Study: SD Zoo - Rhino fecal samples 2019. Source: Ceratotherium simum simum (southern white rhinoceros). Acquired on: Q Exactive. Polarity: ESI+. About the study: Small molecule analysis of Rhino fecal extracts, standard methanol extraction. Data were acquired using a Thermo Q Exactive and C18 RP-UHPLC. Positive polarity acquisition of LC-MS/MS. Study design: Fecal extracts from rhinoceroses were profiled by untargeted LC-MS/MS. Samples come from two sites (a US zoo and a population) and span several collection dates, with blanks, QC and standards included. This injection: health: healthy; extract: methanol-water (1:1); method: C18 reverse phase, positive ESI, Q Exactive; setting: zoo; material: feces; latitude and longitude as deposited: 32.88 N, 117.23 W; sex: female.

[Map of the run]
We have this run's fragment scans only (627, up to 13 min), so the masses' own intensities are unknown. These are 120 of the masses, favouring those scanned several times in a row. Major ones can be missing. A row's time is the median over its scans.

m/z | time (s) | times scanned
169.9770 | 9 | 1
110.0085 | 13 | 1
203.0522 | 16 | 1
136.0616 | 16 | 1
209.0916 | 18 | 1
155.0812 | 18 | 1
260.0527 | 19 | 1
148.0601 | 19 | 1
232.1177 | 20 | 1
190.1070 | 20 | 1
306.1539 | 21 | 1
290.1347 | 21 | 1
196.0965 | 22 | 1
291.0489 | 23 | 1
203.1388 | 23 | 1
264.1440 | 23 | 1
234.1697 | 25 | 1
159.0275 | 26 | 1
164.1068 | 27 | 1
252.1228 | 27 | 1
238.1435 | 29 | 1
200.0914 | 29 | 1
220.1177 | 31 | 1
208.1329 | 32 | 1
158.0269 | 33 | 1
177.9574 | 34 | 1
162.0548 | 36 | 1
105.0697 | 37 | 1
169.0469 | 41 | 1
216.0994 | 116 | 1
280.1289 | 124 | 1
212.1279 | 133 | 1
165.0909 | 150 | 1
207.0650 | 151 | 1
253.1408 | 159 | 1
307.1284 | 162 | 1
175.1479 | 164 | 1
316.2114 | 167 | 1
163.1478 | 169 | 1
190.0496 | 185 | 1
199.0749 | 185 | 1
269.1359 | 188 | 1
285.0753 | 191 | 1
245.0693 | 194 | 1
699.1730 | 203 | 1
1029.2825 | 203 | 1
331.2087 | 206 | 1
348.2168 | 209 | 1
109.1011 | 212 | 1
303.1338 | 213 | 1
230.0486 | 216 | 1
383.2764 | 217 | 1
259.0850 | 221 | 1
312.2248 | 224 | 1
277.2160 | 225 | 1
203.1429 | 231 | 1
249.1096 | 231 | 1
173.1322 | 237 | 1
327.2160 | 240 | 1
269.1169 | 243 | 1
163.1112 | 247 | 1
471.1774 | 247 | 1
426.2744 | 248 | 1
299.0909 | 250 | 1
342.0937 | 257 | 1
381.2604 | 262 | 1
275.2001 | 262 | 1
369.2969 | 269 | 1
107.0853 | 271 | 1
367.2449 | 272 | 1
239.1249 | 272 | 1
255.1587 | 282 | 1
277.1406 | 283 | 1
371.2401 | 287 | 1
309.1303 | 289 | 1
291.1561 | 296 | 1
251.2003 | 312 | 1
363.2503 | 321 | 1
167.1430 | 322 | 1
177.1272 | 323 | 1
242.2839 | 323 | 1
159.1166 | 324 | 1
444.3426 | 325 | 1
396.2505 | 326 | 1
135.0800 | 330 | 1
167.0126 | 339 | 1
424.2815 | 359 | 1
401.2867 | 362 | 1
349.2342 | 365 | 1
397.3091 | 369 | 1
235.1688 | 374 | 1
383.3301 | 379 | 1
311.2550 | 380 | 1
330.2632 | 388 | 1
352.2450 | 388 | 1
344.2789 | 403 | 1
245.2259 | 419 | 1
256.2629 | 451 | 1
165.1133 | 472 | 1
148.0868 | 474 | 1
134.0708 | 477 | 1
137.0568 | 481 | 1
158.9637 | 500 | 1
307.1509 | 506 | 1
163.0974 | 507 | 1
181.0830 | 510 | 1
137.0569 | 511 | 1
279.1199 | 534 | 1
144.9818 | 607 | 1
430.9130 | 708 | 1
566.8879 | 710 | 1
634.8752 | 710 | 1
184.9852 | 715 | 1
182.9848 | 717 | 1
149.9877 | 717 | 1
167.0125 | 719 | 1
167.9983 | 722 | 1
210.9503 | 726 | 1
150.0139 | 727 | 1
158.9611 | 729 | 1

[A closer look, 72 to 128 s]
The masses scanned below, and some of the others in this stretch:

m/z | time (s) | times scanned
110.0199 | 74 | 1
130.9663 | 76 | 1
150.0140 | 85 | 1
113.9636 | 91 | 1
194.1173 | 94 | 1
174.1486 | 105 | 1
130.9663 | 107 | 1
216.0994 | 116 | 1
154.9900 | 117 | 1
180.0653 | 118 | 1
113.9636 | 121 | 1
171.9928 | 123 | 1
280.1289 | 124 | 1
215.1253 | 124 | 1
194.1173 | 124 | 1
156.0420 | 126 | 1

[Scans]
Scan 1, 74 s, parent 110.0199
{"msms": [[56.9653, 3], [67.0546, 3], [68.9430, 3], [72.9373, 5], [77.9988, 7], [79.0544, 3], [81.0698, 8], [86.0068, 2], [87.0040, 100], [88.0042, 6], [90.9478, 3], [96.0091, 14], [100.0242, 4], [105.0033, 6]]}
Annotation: Reads as inorganic or metal-containing ion. This scan alone may not settle the call.

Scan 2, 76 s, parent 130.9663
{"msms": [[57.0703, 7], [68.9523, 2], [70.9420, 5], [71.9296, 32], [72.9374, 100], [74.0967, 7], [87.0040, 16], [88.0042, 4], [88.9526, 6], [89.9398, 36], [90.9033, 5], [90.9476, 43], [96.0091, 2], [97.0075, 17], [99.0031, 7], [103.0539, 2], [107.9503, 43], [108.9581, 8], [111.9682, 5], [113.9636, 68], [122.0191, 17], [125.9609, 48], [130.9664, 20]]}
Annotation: Reads as inorganic or metal-containing ion.

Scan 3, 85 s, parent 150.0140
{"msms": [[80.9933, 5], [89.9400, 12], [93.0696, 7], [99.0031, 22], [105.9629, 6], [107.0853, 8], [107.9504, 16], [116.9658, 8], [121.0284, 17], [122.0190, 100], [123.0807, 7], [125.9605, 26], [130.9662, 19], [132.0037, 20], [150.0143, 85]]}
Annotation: Neutral losses: H2O to 132.0037, CO to 122.0190. No formula scored well. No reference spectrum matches.

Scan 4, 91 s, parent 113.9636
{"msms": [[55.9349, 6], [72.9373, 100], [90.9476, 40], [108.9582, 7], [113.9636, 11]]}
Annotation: Reads as inorganic or metal-containing ion.

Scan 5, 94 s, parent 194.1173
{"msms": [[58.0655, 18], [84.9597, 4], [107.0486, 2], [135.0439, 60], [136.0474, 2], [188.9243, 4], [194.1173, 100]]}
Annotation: [M]+ of C11H16NO2; best candidate, uncertain: (4-carboxyphenyl)methyl-trimethylazanium, C[N+](C)(C)Cc1ccc(C(=O)O)cc1.
Fragment ions: 58.0655 C3H8N+ | 135.0439 C8H7O2+ (C3H9N lost) | 194.1173 precursor
Possible structures for C11H16NO2 [M]+ (probability): 0.57 (4-carboxyphenyl)methyl-trimethylazanium, C[N+](C)(C)Cc1ccc(C(=O)O)cc1 | 0.06 (3-carboxyphenyl)methyl-trimethylazanium, C[N+](C)(C)Cc1cccc(C(=O)O)c1 | 0.37 not listed

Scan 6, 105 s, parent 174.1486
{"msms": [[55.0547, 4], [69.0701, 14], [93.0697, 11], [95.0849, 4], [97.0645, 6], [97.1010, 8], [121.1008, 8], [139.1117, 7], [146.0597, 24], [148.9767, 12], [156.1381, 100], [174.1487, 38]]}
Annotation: [M+H]+ of C9H19NO2; best candidate, uncertain: 9-aminononanoic acid, NCCCCCCCCC(=O)O.
Fragment ions: 69.0701 C5H9+ | 93.0697 C7H9+ | 95.0849 C7H11+ | 97.0645 C6H9O+ | 97.1010 C7H13+ (C2H7NO2 lost) | 121.1008 C9H13+ (2 H2O + NH3 lost) | 139.1117 C9H15O+ (H2O + NH3 lost) | 156.1381 C9H18NO+ (H2O lost) | 174.1487 precursor
Possible structures for C9H19NO2 [M+H]+ (probability): 0.66 9-aminononanoic acid, NCCCCCCCCC(=O)O | 0.34 not listed

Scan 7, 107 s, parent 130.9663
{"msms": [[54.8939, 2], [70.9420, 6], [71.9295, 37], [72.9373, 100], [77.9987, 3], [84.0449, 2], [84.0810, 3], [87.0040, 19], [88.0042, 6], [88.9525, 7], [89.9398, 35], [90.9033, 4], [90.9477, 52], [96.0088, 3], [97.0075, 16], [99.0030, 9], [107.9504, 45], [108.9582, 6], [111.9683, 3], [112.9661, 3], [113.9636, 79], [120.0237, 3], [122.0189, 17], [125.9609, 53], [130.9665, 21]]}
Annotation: Probably not a sample metabolite as such: iron adduct ion, FeC2H5NO2+.

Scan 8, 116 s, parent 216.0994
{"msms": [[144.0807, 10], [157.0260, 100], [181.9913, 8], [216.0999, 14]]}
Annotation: C11H15NNaO2+; most likely C11H15NO2 as [M+Na]+. No structure assigned. This scan alone may not settle the call.
Fragment ions: 144.0807 C10H10N+ | 157.0260 C8H6NaO2+ (C3H9N lost) | 216.0999 precursor

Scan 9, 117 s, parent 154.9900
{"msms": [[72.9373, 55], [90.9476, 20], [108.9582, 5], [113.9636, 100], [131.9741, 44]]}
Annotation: Reads as inorganic or metal-containing ion.

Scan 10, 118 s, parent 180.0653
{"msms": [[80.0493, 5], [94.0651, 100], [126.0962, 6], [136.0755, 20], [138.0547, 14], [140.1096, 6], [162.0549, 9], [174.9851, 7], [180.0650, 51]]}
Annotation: [M+H]+ of C9H9NO3, probably 4-Acetamidobenzoic acid, CC(=O)Nc1ccc(C(=O)O)cc1. Class: Benzene and substituted derivatives.
Fragment ions: 80.0493 C5H6N+ | 94.0651 C6H8N+ (C3H2O3 lost) | 136.0755 C8H10NO+ (CO2 lost) | 138.0547 C7H8NO2+ (C2H2O lost) | 162.0549 C9H8NO2+ (H2O lost) | 180.0650 precursor
Possible structures for C9H9NO3 [M+H]+ (probability): 0.90 4-Acetamidobenzoic acid, CC(=O)Nc1ccc(C(=O)O)cc1 | 0.10 not listed

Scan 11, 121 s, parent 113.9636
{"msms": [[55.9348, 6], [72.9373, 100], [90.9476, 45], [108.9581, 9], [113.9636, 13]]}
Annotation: Probably not a sample metabolite as such: iron adduct ion, FeC2H4NO+.

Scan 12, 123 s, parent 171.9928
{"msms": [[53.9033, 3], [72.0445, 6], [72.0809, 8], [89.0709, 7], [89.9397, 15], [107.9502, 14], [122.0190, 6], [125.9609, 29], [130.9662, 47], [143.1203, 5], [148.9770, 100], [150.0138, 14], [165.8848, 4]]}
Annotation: Reads as inorganic or metal-containing ion.

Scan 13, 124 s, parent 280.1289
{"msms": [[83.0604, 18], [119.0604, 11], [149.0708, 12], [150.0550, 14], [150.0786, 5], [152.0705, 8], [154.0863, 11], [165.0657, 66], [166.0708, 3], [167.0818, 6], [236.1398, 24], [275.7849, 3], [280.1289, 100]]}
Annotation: Neutral losses: CO2 to 236.1398. Fragments with one fitting formula: 154.0863 C8H12NO2+, 152.0705 C8H10NO2+, 119.0604 C7H7N2+, 83.0604 C4H7N2+. No formula scored well. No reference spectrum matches.

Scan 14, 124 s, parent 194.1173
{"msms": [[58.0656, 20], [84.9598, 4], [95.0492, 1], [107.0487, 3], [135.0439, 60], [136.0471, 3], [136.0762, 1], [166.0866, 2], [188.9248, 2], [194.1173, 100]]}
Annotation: [M]+ of C11H16NO2; best candidate, uncertain: (4-carboxyphenyl)methyl-trimethylazanium, C[N+](C)(C)Cc1ccc(C(=O)O)cc1.
Fragment ions: 58.0656 C3H8N+ | 107.0487 C7H7O+ (C4H9NO lost) | 135.0439 C8H7O2+ (C3H9N lost) | 194.1173 precursor
Possible structures for C11H16NO2 [M]+ (probability): 0.57 (4-carboxyphenyl)methyl-trimethylazanium, C[N+](C)(C)Cc1ccc(C(=O)O)cc1 | 0.06 (3-carboxyphenyl)methyl-trimethylazanium, C[N+](C)(C)Cc1cccc(C(=O)O)c1 | 0.37 not listed

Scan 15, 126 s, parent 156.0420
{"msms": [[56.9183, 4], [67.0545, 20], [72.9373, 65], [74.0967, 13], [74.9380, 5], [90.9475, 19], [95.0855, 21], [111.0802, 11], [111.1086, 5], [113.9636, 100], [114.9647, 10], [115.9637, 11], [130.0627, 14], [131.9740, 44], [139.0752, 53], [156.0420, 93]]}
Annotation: No formula scored well. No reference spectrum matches.

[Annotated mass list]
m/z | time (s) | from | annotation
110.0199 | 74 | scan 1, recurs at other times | probably an inorganic or metal-containing ion (perhaps background, or a peak's tail)
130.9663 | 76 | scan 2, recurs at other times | probably an inorganic or metal-containing ion (perhaps background, or a peak's tail)
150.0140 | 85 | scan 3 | not assigned
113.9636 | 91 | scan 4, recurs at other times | probably an inorganic or metal-containing ion (perhaps background, or a peak's tail)
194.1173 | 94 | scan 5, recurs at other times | tentatively (4-carboxyphenyl)methyl-trimethylazanium, C11H16NO2 [M]+, usually a lab contaminant (perhaps background, or a peak's tail)
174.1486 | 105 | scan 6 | tentatively 9-aminononanoic acid, C9H19NO2 [M+H]+
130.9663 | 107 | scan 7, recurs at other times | probably an iron adduct ion (perhaps background, or a peak's tail)
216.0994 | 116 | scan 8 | probably C11H15NO2 [M+Na]+
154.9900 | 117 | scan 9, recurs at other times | probably an inorganic or metal-containing ion (perhaps background, or a peak's tail)
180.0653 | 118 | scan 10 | likely 4-Acetamidobenzoic acid, C9H9NO3 [M+H]+
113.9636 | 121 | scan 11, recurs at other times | probably an iron adduct ion (perhaps background, or a peak's tail)
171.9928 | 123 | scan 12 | probably an inorganic or metal-containing ion
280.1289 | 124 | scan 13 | not assigned
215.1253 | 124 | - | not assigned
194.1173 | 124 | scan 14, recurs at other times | tentatively (4-carboxyphenyl)methyl-trimethylazanium, C11H16NO2 [M]+, usually a lab contaminant (perhaps background, or a peak's tail)
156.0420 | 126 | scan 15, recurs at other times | not assigned (perhaps background, or a peak's tail)